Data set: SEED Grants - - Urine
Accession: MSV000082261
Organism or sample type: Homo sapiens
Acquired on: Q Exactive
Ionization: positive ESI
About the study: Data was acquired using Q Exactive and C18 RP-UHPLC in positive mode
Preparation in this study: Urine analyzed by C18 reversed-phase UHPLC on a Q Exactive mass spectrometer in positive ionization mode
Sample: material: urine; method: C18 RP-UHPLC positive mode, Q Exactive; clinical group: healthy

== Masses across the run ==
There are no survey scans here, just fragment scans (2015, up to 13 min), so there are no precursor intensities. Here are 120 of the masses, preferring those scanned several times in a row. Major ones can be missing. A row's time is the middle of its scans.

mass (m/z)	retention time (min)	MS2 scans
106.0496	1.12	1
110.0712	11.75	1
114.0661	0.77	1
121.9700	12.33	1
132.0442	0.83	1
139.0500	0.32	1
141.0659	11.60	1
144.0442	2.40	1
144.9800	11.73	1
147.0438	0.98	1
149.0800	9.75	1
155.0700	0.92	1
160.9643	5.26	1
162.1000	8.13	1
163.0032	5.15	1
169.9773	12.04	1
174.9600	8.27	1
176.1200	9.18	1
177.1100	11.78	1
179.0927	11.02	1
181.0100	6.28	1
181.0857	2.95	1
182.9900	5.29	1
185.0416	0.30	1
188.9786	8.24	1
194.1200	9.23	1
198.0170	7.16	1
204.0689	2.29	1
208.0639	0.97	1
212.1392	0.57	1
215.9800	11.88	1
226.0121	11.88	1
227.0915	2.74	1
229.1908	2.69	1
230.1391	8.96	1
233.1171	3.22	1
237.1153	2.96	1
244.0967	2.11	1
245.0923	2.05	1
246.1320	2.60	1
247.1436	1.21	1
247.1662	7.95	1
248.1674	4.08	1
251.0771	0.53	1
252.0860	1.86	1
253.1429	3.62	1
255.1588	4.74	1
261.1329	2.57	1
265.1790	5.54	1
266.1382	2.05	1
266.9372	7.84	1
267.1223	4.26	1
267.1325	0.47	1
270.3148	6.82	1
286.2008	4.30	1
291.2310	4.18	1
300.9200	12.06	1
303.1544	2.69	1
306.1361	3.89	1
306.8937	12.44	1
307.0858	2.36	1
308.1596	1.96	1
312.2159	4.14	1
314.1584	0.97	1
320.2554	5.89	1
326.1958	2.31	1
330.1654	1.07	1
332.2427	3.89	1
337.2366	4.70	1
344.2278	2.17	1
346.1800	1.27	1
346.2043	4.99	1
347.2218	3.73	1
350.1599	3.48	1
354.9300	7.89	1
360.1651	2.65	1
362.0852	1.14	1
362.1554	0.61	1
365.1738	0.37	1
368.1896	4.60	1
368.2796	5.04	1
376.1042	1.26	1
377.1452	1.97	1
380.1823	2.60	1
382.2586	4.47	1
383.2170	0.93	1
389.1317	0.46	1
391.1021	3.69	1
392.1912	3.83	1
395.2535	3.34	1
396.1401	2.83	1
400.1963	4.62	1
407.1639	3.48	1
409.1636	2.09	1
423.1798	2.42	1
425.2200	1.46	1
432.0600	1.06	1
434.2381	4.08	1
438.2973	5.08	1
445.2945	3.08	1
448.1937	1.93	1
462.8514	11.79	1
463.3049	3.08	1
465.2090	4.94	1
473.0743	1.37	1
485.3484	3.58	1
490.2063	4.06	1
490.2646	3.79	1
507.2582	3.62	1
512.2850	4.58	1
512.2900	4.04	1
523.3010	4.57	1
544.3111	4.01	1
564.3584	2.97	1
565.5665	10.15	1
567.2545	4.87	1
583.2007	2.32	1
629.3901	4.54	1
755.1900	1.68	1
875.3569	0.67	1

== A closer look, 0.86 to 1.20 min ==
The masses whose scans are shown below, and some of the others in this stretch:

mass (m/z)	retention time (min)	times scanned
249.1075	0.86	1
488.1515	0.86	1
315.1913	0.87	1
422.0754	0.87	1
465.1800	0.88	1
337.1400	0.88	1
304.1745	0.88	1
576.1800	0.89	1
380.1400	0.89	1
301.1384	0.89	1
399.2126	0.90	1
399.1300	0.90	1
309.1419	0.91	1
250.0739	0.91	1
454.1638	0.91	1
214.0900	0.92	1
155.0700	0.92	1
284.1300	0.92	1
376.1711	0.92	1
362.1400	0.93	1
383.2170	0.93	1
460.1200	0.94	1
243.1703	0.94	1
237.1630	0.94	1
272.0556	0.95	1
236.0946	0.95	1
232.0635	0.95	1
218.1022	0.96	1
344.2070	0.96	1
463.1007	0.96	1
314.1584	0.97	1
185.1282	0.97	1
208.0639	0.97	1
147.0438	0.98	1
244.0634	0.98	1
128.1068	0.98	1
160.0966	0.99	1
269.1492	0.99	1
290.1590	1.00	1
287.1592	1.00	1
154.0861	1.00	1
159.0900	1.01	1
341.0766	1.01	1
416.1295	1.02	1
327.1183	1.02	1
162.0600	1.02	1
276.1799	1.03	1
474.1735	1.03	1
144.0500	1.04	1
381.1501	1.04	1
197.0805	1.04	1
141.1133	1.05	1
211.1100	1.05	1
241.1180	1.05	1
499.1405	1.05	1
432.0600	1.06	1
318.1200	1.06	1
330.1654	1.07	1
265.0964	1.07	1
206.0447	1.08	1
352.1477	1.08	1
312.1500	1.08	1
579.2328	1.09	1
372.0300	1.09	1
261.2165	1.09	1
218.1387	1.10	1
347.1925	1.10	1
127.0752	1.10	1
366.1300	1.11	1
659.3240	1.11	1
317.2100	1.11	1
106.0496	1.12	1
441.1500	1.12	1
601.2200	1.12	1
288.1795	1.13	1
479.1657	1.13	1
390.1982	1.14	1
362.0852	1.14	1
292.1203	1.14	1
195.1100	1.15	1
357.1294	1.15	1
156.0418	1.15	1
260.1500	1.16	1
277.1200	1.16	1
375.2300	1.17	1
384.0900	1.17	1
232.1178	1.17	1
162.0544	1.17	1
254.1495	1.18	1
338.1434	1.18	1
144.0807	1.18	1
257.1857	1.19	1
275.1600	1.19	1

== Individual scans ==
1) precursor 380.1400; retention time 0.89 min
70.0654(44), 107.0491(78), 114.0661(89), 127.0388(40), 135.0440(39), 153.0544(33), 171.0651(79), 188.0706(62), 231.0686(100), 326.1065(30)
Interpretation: Formula candidates: C18H20F2N3O4+, score 0.64. If right, neutral C18H19F2N3O4, [M+H]+. Under C18H20F2N3O4+: peaks explained: 188.0706 C11H10NO2+, 171.0651 C8H11O4+, 153.0544 C8H9O3+, 135.0440 C8H7O2+, 127.0388 C6H7O3+, 114.0661 C4H8N3O+, 107.0491 C7H7O+, 70.0654 C4H8N+. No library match.

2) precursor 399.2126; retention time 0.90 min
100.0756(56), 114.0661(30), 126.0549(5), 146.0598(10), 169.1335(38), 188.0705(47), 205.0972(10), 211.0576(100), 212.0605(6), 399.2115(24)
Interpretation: Small ions: 169.1335 C9H17N2O+, 114.0661 C4H8N3O+, 100.0756 C5H10NO+. Formula: undetermined. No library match.

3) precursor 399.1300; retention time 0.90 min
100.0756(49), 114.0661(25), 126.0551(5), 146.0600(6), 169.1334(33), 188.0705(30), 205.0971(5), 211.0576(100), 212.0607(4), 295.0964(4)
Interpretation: Small ions: 169.1334 C9H17N2O+, 114.0661 C4H8N3O+, 100.0756 C5H10NO+. Formula: undetermined. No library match.

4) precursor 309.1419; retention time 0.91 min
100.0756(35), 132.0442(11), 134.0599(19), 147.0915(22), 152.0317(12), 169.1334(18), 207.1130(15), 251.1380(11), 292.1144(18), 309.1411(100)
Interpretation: C13H22N2NaO5+; most likely C13H22N2O5 as [M+Na]+. No structure assigned. (p = 0.76). Likely class: Carboxylic acids and derivatives.
Annotated peaks: 100.0756 = C5H10NO+; 132.0442 = C8H6NO+; 134.0599 = C8H8NO+; 147.0915 = C9H11N2+; 152.0317 = C5H7NNaO3+ (C8H15NO2 lost); 169.1334 = C9H17N2O+ (C4H5NaO4 lost); 207.1130 = C11H15N2O2+; 251.1380 = C13H19N2O3+; 292.1144 = C13H19NNaO5+ (NH3 lost); 309.1411 = C13H22N2NaO5+ (precursor)

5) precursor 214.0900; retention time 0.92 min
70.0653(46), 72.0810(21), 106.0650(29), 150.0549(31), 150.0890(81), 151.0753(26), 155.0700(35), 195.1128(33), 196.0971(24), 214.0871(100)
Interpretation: Small ions: 106.0650 C7H8N+, 72.0810 C4H10N+, 70.0653 C4H8N+. Possible markers: 70.0653 (proline immonium). Formula: undetermined. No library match.

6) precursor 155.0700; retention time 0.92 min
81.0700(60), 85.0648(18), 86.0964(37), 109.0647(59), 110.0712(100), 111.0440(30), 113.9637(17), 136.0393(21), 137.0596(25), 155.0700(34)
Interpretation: Precursor loses H2O to 137.0596, CH2O2 to 109.0647, C2H2O3 to 81.0700. Small ions: 111.0440 C6H7O2+, 110.0712 C5H8N3+, 109.0647 C7H9O+, 85.0648 C5H9O+, 81.0700 C6H9+. Possible markers: 110.0712 (histidine immonium). Formula: undetermined. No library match.

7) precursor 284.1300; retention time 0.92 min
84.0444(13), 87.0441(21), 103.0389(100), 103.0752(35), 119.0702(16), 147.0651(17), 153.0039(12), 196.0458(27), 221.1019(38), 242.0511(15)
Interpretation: Small ions: 119.0702 C5H11O3+, 103.0752 C5H11O2+, 103.0389 C4H7O3+, 87.0441 C4H7O2+, 84.0444 C4H6NO+. Formula: undetermined. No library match.

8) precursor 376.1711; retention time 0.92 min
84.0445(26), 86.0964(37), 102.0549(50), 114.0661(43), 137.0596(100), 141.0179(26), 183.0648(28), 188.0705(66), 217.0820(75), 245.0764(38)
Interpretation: Tentatively Leu-Asp-Glu, CC(C)CC(N)C(=O)NC(CC(=O)O)C(=O)NC(CCC(=O)O)C(=O)O or a related isomer (C15H25N3O8, [M+H]+). (p = 0.51).
Annotated peaks: 84.0445 = C4H6NO+; 86.0964 = C5H12N+; 102.0549 = C4H8NO2+; 114.0661 = C4H8N3O+; 137.0596 = C8H9O2+; 141.0179 = C6H5O4+; 183.0648 = C9H11O4+ (C6H15N3O4 lost); 188.0705 = C11H10NO2+; 217.0820 = C8H13N2O5+ (C7H13NO3 lost); 245.0764 = C9H13N2O6+ (C6H13NO2 lost)

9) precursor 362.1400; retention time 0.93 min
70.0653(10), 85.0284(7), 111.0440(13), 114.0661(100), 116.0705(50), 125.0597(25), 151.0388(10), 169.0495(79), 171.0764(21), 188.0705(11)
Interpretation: Tentatively Asp-Met-Pro, CSCCC(NC(=O)C(N)CC(=O)O)C(=O)N1CCCC1C(=O)O or a related isomer (C14H23N3O6S, [M+H]+). (p = 0.52). Likely class: Carboxylic acids and derivatives.
Annotated peaks: 70.0653 = C4H8N+; 85.0284 = C4H5O2+; 111.0440 = C6H7O2+; 114.0661 = C4H8N3O+; 116.0705 = C5H10NO2+; 125.0597 = C7H9O2+; 151.0388 = C8H7O3+; 169.0495 = C8H9O4+ (C6H15N3O2S lost); 171.0764 = C7H11N2O3+ (C7H13NO3S lost); 188.0705 = C11H10NO2+

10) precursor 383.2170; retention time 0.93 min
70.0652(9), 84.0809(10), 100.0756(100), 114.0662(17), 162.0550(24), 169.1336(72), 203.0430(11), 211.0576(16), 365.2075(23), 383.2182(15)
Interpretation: Best ion formula, uncertain: C19H31N2O6+. (p = 0.65).
Annotated peaks: 70.0652 = C4H8N+; 84.0809 = C5H10N+; 100.0756 = C5H10NO+; 162.0550 = C9H8NO2+; 169.1336 = C9H17N2O+; 203.0430 = C7H9NO6+•; 365.2075 = C19H29N2O5+ (H2O lost); 383.2182 = C19H31N2O6+ (precursor)

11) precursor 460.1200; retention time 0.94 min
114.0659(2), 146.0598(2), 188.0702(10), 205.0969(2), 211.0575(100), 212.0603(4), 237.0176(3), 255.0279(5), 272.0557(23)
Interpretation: Formula candidates: C18H26N3O7S2+, score 0.56. If right, neutral C18H25N3O7S2, [M+H]+. Under C18H26N3O7S2+: fragments: 255.0279 C6H11N2O7S+, 188.0702 C11H10NO2+. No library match.

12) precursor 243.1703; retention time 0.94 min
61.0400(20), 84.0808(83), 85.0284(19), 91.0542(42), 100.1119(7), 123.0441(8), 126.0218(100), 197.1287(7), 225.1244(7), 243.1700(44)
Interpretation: C12H23N2O3+; most likely C12H22N2O3 as [M+H]+. No structure assigned. (p = 0.92). Likely class: Carboxylic acids and derivatives.
Annotated peaks: 84.0808 = C5H10N+ (C7H13NO3 lost); 85.0284 = C4H5O2+ (C8H18N2O lost); 91.0542 = C7H7+; 100.1119 = C6H14N+ (C6H9NO3 lost); 123.0441 = C7H7O2+; 197.1287 = C10H17N2O2+ (C2H6O lost); 243.1700 = C12H23N2O3+ (precursor)

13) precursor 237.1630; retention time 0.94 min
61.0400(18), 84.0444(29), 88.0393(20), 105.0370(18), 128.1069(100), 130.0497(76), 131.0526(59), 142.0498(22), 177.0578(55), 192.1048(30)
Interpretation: Precursor loses C2H7N to 192.1048. Formula: undetermined. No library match.

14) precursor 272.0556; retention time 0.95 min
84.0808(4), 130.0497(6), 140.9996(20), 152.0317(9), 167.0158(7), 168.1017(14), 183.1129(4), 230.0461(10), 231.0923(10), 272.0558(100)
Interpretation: C9H15NNaO5S+; most likely C9H15NO5S as [M+Na]+. No structure assigned. A better scan would help confirm this. (p = 0.75).
Annotated peaks: 84.0808 = C5H10N+ (C4H5NaO5S lost); 130.0497 = C5H8NO3+ (C4H7NaO2S lost); 140.9996 = C6H5O2S+; 152.0317 = C5H7NNaO3+ (C4H8O2S lost); 167.0158 = C8H7O2S+; 168.1017 = C9H14NO2+ (HNaO3S lost); 230.0461 = C7H13NNaO4S+ (C2H2O lost); 272.0558 = C9H15NNaO5S+ (precursor)

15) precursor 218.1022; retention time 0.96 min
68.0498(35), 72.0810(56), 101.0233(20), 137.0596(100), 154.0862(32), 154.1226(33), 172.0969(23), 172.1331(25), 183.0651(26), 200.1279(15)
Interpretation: [M+H]+ of C9H15NO5; best candidate, uncertain: 2-(3-carboxypropanoylamino)-3-methylbutanoic acid, CC(C)C(NC(=O)CCC(=O)O)C(=O)O. (p = 0.59). Likely class: Carboxylic acids and derivatives.
Ranked candidates for C9H15NO5 [M+H]+: 2-(3-carboxypropanoylamino)-3-methylbutanoic acid, CC(C)C(NC(=O)CCC(=O)O)C(=O)O, p=0.59; other, p=0.41
Annotated peaks: 68.0498 = C4H6N+ (C5H10O5 lost); 72.0810 = C4H10N+ (C5H6O5 lost); 101.0233 = C4H5O3+ (C5H11NO2 lost); 137.0596 = C8H9O2+; 154.0862 = C8H12NO2+ (CH2O2 + H2O lost); 172.0969 = C8H14NO3+ (CH2O2 lost); 183.0651 = C9H11O4+ (H2O + NH3 lost)

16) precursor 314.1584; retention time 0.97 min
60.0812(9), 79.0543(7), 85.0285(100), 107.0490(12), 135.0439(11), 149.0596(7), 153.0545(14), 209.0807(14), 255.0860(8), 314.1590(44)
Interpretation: Composition C15H24NO6+; not identified further. (p = 1.00).
Annotated peaks: 60.0812 = C3H10N+; 79.0543 = C6H7+; 85.0285 = C4H5O2+; 107.0490 = C7H7O+; 135.0439 = C8H7O2+ (C7H17NO4 lost); 149.0596 = C9H9O2+ (C6H15NO4 lost); 153.0545 = C8H9O3+ (C7H15NO3 lost); 209.0807 = C11H13O4+ (C4H11NO2 lost); 255.0860 = C12H15O6+ (C3H9N lost); 314.1590 = C15H24NO6+ (precursor)

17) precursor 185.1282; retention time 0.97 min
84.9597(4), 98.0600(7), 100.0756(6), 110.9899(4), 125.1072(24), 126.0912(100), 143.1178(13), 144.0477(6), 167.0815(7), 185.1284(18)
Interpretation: C9H17N2O2+; most likely C9H16N2O2 as [M+H]+. No structure assigned. (p = 0.86).
Ranked candidates for C9H16N2O2 [M+H]+: N-[3-(2-oxopyrrolidin-1-yl)propyl]acetamide, CC(=O)NCCCN1CCCC1=O, p=0.37; other, p=0.63
Annotated peaks: 98.0600 = C5H8NO+ (C4H9NO lost); 100.0756 = C5H10NO+ (C4H7NO lost); 125.1072 = C7H13N2+ (C2H4O2 lost); 126.0912 = C7H12NO+ (C2H5NO lost); 143.1178 = C7H15N2O+ (C2H2O lost); 185.1284 = C9H17N2O2+ (precursor)

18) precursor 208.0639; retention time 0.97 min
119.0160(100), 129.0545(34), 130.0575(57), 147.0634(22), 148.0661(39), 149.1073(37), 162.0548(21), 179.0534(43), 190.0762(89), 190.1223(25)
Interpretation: Best ion formula, uncertain: C7H14NO4S+. Much of the strong signal is not assigned to this ion.

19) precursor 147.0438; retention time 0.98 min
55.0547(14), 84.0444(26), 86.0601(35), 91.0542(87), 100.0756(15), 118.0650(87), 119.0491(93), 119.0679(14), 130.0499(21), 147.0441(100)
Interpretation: Best ion formula, uncertain: C9H7O2+.

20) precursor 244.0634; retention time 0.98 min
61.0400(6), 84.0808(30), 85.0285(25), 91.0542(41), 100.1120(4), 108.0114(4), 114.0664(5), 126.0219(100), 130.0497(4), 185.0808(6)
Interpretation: [M+H]+ of C10H13NO4S; best candidate, uncertain: phenylacetyltaurine, O=C(Cc1ccccc1)NCCS(=O)(=O)O. (p = 0.57).
Ranked candidates for C10H13NO4S [M+H]+: phenylacetyltaurine, O=C(Cc1ccccc1)NCCS(=O)(=O)O, p=0.57; other, p=0.43
Annotated peaks: 84.0808 = C5H10N+ (C5H4O4S lost); 85.0285 = C4H5O2+ (C6H9NO2S lost); 91.0542 = C7H7+ (C3H7NO4S lost); 126.0219 = C2H8NO3S+ (C8H6O lost); 185.0808 = C9H13O4+ (CHNS lost)

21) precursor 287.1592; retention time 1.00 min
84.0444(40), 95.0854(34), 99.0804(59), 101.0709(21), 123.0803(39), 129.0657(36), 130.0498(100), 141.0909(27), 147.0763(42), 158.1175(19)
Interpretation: C13H23N2O5+; most likely C13H22N2O5 as [M+H]+. No structure assigned. (p = 0.82). Likely class: Carboxylic acids and derivatives.
Annotated peaks: 84.0444 = C4H6NO+; 95.0854 = C7H11+ (C6H12N2O5 lost); 99.0804 = C6H11O+ (C7H12N2O4 lost); 101.0709 = C4H9N2O+ (C9H14O4 lost); 123.0803 = C8H11O+ (C5H12N2O4 lost); 129.0657 = C5H9N2O2+ (C8H14O3 lost); 130.0498 = C5H8NO3+ (C8H15NO2 lost); 141.0909 = C8H13O2+ (C5H10N2O3 lost); 147.0763 = C5H11N2O3+ (C8H12O2 lost); 158.1175 = C8H16NO2+ (C5H7NO3 lost)

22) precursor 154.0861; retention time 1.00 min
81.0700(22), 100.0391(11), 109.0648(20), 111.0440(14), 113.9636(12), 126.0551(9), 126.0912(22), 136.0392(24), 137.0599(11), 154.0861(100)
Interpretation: Best ion formula, uncertain: C8H12NO2+. May be an in-source fragment. (p = 0.87).
Annotated peaks: 81.0700 = C6H9+ (C2H3NO2 lost); 100.0391 = C4H6NO2+ (C4H6 lost); 109.0648 = C7H9O+ (CH3NO lost); 111.0440 = C6H7O2+ (C2H5N lost); 126.0551 = C6H8NO2+ (C2H4 lost); 126.0912 = C7H12NO+ (CO lost); 137.0599 = C8H9O2+ (NH3 lost); 154.0861 = C8H12NO2+ (precursor)

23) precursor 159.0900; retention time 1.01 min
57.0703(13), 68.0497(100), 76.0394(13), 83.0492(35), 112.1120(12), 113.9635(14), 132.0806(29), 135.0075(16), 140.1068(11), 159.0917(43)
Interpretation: C10H11N2+; most likely C10H10N2 as [M+H]+. No structure assigned. (p = 0.85).
Annotated peaks: 68.0497 = C4H6N+ (C6H5N lost); 132.0806 = C9H10N+ (HCN lost); 159.0917 = C10H11N2+ (precursor)

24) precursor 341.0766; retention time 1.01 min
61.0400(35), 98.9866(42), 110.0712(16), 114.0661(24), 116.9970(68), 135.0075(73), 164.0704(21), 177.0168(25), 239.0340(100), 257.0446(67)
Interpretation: Small ions: 114.0661 C4H8N3O+, 110.0712 C5H8N3+. Possible markers: 110.0712 (histidine immonium). Formula: undetermined. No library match.

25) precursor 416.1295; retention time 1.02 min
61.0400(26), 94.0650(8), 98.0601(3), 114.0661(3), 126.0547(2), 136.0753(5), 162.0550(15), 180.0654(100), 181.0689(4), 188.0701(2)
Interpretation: Formula candidates: C16H22N3O10+, score 0.90. If right, neutral C16H21N3O10, [M+H]+. Under C16H22N3O10+: assigned ions: 180.0654 C9H10NO3+, 162.0550 C9H8NO2+, 136.0753 C8H10NO+, 94.0650 C6H8N+. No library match.

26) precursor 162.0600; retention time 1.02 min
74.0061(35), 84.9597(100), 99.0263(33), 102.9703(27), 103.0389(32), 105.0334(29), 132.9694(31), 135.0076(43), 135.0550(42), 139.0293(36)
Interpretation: Formula: undetermined. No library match.

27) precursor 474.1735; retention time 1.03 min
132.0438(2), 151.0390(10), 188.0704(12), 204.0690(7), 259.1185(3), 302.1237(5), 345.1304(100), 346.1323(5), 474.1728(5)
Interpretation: [M+H]+ of C20H23N7O7; best candidate, uncertain: Folinic acid, Nc1nc(=O)c2c([nH]1)NCC(CNc1ccc(C(=O)NC(CCC(=O)O)C(=O)O)cc1)N2C=O. (p = 0.56).
Ranked candidates for C20H23N7O7 [M+H]+: Folinic acid, Nc1nc(=O)c2c([nH]1)NCC(CNc1ccc(C(=O)NC(CCC(=O)O)C(=O)O)cc1)N2C=O, p=0.56; CN1C(=O)c2nc(N)nc(=O)n2CC1CNc1ccc(C(=O)NC(CCC(=O)O)C(=O)O)cc1, p=0.15; 10-Formyltetrahydrofolate, Nc1nc2c(c(=O)[nH]1)NC(CN(C=O)c1ccc(C(=O)NC(CCC(=O)O)C(=O)O)cc1)CN2, p=0.05; Nc1nc(O)c2c(n1)NC(CNc1ccc(C(=O)NC(CCC(=O)O)C(=O)O)cc1)CN2C=O, p=0.05; other, p=0.19
Annotated peaks: 151.0390 = C8H7O3+; 188.0704 = C11H10NO2+; 345.1304 = C15H17N6O4+ (C5H7NO3 lost); 474.1728 = C20H24N7O7+ (precursor)

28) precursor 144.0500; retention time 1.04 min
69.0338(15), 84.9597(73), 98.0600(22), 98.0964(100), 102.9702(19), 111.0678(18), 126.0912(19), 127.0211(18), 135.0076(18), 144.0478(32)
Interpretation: C6H10NOS+; most likely C6H9NOS as [M+H]+. No structure assigned.

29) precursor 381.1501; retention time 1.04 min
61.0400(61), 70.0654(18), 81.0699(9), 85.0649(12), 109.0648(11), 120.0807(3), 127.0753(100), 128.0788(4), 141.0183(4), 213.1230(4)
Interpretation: Formula candidates: C14H25N2O10+, score 0.70. If right, neutral C14H24N2O10, [M+H]+. Under C14H25N2O10+: assigned product ions: 141.0183 C6H5O4+, 127.0753 C7H11O2+, 109.0648 C7H9O+, 85.0649 C5H9O+, 81.0699 C6H9+, 70.0654 C4H8N+. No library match.

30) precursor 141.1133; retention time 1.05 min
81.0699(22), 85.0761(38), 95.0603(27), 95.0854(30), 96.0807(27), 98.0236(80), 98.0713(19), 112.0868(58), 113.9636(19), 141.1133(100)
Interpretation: Composition C6H13N4+; not identified further.

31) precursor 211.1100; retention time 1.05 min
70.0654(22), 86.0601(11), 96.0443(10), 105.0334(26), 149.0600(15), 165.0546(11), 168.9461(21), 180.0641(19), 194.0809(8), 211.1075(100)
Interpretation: Formula: undetermined. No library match.

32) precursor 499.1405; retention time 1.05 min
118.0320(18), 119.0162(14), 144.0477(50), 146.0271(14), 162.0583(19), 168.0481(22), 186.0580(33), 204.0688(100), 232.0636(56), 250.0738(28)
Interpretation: Composition C18H31N2O10S2+; not identified further. (p = 0.96). Likely class: Carboxylic acids and derivatives.
Annotated peaks: 118.0320 = C4H8NOS+; 119.0162 = C4H7O2S+; 144.0477 = C6H10NOS+; 146.0271 = C5H8NO2S+; 162.0583 = C6H12NO2S+; 168.0481 = C8H10NOS+; 186.0580 = C8H12NO2S+; 204.0688 = C8H14NO3S+; 232.0636 = C9H14NO4S+; 250.0738 = C9H16NO5S+

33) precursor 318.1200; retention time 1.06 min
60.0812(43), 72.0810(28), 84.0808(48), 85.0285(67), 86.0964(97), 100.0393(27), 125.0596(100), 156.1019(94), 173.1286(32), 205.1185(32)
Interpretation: Small ions: 173.1286 C8H17N2O2+, 156.1019 C8H14NO2+, 125.0596 C7H9O2+, 100.0393 C4H6NO2+, 86.0964 C5H12N+, 85.0285 C4H5O2+, 84.0808 C5H10N+, 72.0810 C4H10N+, 60.0812 C3H10N+. Possible markers: 86.0964 (leucine or isoleucine immonium), 85.0285 (the acylcarnitine marker), 84.0808 (lysine or pipecolate immonium). Formula: undetermined. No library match.

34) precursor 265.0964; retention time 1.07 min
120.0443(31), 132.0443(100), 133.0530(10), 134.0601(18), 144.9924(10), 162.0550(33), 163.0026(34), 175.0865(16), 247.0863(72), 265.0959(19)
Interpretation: C16H13N2O2+; most likely C16H12N2O2 as [M+H]+. No structure assigned. (p = 0.80).
Ranked candidates for C16H12N2O2 [M+H]+: 2-(3-oxo-1,2-dihydroindol-2-yl)-1,2-dihydroindol-3-one, O=C1c2ccccc2NC1C1Nc2ccccc2C1=O, p=0.29; 3-(2-oxo-1,3-dihydroindol-3-yl)-1,3-dihydroindol-2-one, O=C1Nc2ccccc2C1C1C(=O)Nc2ccccc21, p=0.05; 1-(3-oxo-1,2-dihydroindol-2-yl)-2H-indol-3-one, O=C1CN(C2Nc3ccccc3C2=O)c2ccccc21, p=0.04; other, p=0.62
Annotated peaks: 120.0443 = C7H6NO+ (C9H7NO lost); 132.0443 = C8H6NO+ (C8H7NO lost); 133.0530 = C8H7NO+•; 134.0601 = C8H8NO+ (C8H5NO lost); 162.0550 = C9H8NO2+ (C7H5N lost); 247.0863 = C16H11N2O+ (H2O lost); 265.0959 = C16H13N2O2+ (precursor)

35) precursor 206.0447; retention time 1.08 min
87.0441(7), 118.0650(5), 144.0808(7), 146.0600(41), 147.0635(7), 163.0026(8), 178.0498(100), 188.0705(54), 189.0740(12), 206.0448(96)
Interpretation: [M+H]+ of C10H7NO4, probably xanthurenic acid, O=C(O)c1cc(O)c2cccc(O)c2n1. (p = 0.74). Likely class: Quinolines and derivatives.
Ranked candidates for C10H7NO4 [M+H]+: xanthurenic acid, O=C(O)c1cc(O)c2cccc(O)c2n1, p=0.74; other, p=0.26
Annotated peaks: 118.0650 = C8H8N+ (C2O4 lost); 178.0498 = C9H8NO3+ (CO lost); 206.0448 = C10H8NO4+ (precursor)

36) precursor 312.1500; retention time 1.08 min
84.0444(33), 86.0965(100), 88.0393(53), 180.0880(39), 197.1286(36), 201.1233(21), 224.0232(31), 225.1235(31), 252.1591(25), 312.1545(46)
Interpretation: Small ions: 88.0393 C3H6NO2+, 86.0965 C5H12N+, 84.0444 C4H6NO+. Possible markers: 86.0965 (leucine or isoleucine immonium), 84.0444 (glutamate or glutamine fragment). Formula: undetermined. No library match.

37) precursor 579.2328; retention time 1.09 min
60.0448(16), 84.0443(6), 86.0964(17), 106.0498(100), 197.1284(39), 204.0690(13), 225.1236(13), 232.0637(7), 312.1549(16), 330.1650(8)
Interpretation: Small ions: 106.0498 C3H8NO3+, 86.0964 C5H12N+, 84.0443 C4H6NO+, 60.0448 C2H6NO+. Possible markers: 86.0964 (leucine or isoleucine immonium). Formula: undetermined. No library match.

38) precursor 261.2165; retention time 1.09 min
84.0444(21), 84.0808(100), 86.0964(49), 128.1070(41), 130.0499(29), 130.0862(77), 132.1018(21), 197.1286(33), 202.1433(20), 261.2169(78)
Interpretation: Composition C13H29N2O3+; not identified further. (p = 0.98). Likely class: Carboxylic acids and derivatives.
Annotated peaks: 84.0444 = C4H6NO+; 84.0808 = C5H10N+ (C8H19NO3 lost); 86.0964 = C5H12N+ (C8H17NO3 lost); 128.1070 = C7H14NO+ (C6H15NO2 lost); 130.0499 = C5H8NO3+; 130.0862 = C6H12NO2+ (C7H17NO lost); 132.1018 = C6H14NO2+ (C7H15NO lost); 202.1433 = C10H20NO3+ (C3H9N lost); 261.2169 = C13H29N2O3+ (precursor)

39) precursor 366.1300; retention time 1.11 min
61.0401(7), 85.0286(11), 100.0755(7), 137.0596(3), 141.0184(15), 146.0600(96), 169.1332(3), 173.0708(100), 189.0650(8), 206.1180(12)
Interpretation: C16H20N3O7+; most likely C16H16N2O7 as [M+NH4]+. No structure assigned. (p = 0.92). Likely class: Organooxygen compounds.
Ranked candidates for C16H16N2O7 [M+NH4]+: N#CCc1c[nH]c2cccc(OC3OC(C(=O)O)C(O)C(O)C3O)c12 (in silico), p=0.07; N#CCc1c[nH]c2cc(OC3OC(C(=O)O)C(O)C(O)C3O)ccc12 (in silico), p=0.06; other, p=0.87
Annotated peaks: 85.0286 = C4H5O2+; 100.0755 = C5H10NO+; 141.0184 = C6H5O4+; 146.0600 = C9H8NO+; 173.0708 = C10H9N2O+ (C6H11NO6 lost); 189.0650 = C10H9N2O2+ (C6H11NO5 lost); 206.1180 = C12H16NO2+ (C4H4N2O5 lost)

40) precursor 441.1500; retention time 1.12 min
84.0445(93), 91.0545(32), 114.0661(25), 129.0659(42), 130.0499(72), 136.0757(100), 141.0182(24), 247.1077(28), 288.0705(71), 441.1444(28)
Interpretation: C19H25N2O10+; most likely C19H24N2O10 as [M+H]+. No structure assigned. (p = 0.97). Likely class: Carboxylic acids and derivatives.
Ranked candidates for C19H24N2O10 [M+H]+: NC(=O)CCC(NC(=O)Cc1ccccc1)C(=O)OC1OC(C(=O)O)C(O)C(O)C1O (in silico), p=0.10; other, p=0.90
Annotated peaks: 84.0445 = C4H6NO+; 91.0545 = C7H7+; 129.0659 = C5H9N2O2+; 130.0499 = C5H8NO3+; 136.0757 = C8H10NO+; 141.0182 = C6H5O4+; 247.1077 = C13H15N2O3+ (C6H10O7 lost); 288.0705 = C11H14NO8+ (C8H11NO2 lost)

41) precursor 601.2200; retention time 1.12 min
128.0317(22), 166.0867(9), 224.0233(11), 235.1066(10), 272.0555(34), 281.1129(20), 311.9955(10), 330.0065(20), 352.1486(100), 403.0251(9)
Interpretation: Small ions: 166.0867 C9H12NO2+. Formula: undetermined. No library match.

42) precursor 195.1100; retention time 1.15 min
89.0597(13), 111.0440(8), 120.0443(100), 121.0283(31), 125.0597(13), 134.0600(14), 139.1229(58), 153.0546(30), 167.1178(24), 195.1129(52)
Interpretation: Small ions: 139.1229 C8H15N2+, 89.0597 C4H9O2+. Formula: undetermined. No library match.

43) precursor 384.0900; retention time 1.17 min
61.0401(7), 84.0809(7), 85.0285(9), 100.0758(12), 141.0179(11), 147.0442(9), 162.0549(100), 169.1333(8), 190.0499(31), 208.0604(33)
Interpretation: C16H18NO10+; most likely C16H17NO10 as [M+H]+. No structure assigned. (p = 0.95). Likely class: Organooxygen compounds.
Annotated peaks: 84.0809 = C5H10N+; 85.0285 = C4H5O2+; 100.0758 = C5H10NO+; 141.0179 = C6H5O4+; 147.0442 = C9H7O2+; 162.0549 = C9H8NO2+; 190.0499 = C10H8NO3+ (C6H10O7 lost); 208.0604 = C10H10NO4+ (C6H8O6 lost)

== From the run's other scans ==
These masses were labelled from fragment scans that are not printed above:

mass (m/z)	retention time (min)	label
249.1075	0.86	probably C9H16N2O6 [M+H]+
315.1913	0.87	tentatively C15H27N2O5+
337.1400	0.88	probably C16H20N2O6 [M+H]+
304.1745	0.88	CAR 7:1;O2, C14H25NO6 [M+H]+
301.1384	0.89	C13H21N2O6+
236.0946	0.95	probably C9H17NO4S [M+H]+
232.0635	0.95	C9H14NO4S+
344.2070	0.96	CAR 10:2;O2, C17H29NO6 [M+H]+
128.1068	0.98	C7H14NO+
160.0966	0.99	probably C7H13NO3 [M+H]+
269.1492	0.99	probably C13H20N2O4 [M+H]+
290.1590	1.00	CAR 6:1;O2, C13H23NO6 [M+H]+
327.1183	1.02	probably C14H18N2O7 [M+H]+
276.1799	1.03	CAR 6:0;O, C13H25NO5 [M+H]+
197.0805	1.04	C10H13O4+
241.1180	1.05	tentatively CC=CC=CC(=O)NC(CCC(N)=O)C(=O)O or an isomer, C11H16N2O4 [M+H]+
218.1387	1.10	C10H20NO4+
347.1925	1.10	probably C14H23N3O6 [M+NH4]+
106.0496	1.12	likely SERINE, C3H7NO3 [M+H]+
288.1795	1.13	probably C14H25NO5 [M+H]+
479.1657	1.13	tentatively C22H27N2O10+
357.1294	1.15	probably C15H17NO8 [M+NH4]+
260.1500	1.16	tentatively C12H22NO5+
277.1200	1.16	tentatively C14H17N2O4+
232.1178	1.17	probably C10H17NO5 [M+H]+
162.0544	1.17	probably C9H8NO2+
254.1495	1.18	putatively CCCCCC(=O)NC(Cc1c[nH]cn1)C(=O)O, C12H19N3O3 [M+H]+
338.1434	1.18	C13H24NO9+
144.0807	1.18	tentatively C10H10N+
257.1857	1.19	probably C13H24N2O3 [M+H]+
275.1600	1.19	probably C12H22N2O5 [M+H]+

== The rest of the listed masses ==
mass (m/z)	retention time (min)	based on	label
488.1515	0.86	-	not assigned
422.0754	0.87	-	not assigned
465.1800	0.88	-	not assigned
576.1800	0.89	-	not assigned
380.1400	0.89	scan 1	not assigned
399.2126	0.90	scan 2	not assigned
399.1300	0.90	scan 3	not assigned
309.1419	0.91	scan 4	probably C13H22N2O5 [M+Na]+
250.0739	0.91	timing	probably [M+H]+ of the molecule that gives 272.0556 (C9H15NO5S)
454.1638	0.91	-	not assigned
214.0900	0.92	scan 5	not assigned
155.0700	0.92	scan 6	not assigned
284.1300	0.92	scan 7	not assigned
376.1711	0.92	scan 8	tentatively Leu-Asp-Glu or an isomer, C15H25N3O8 [M+H]+
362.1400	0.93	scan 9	tentatively Asp-Met-Pro or an isomer, C14H23N3O6S [M+H]+
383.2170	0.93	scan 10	tentatively C19H31N2O6+
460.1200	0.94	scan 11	not assigned
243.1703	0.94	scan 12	probably C12H22N2O3 [M+H]+
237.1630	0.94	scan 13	not assigned
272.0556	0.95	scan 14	probably C9H15NO5S [M+Na]+
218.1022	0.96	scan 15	tentatively 2-(3-carboxypropanoylamino)-3-methylbutanoic acid, C9H15NO5 [M+H]+
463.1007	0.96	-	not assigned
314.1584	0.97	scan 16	C15H24NO6+
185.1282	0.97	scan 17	probably C9H16N2O2 [M+H]+
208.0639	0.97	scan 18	tentatively C7H14NO4S+ (the spectrum may be mixed)
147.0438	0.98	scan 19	tentatively C9H7O2+
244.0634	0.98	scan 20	tentatively phenylacetyltaurine, C10H13NO4S [M+H]+
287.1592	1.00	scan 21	probably C13H22N2O5 [M+H]+
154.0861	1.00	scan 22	tentatively C8H12NO2+
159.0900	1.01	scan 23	probably C10H10N2 [M+H]+
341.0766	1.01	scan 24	not assigned
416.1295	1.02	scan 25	not assigned
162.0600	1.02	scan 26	not assigned
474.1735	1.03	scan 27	tentatively Folinic acid, C20H23N7O7 [M+H]+
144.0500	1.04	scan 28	probably C6H9NOS [M+H]+
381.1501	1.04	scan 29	not assigned
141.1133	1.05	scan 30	probably C6H13N4+
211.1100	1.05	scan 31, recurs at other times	not assigned (perhaps background, or a peak's tail)
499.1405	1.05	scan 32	C18H31N2O10S2+
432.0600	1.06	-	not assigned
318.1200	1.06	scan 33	not assigned
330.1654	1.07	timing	probably [M+H]+ of the molecule that gives 347.1925 (C14H23N3O6)
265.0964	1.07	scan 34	probably C16H12N2O2 [M+H]+
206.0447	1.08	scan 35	likely xanthurenic acid, C10H7NO4 [M+H]+
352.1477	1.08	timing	probably [M+Na]+ of the molecule that gives 347.1925 (C14H23N3O6)
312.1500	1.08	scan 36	not assigned
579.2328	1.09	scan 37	not assigned
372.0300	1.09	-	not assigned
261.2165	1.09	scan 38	C13H29N2O3+
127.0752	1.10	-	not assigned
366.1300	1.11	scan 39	probably C16H16N2O7 [M+NH4]+
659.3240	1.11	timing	probably [2M+H]+ of the molecule that gives 347.1925 (C14H23N3O6)
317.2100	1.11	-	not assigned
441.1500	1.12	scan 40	probably C19H24N2O10 [M+H]+
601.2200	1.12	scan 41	not assigned
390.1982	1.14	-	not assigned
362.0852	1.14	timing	probably [M+Na]+ of the molecule that gives 357.1294 (C15H17NO8)
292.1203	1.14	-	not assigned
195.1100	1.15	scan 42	not assigned
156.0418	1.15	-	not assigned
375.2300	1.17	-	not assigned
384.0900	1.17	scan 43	probably C16H17NO10 [M+H]+

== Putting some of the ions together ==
- At 0.95 min, 2 masses probably come from one molecule, C9H15NO5S: 272.0556 [M+Na]+ and 250.0739 [M+H]+.
- At 1.10 min, 4 masses probably come from one molecule, C14H23N3O6: 347.1925 [M+NH4]+, 330.1654 [M+H]+, 352.1477 [M+Na]+ and 659.3240 [2M+H]+.
- At 1.15 min, 2 masses probably come from one molecule, C15H17NO8: 357.1294 [M+NH4]+ and 362.0852 [M+Na]+.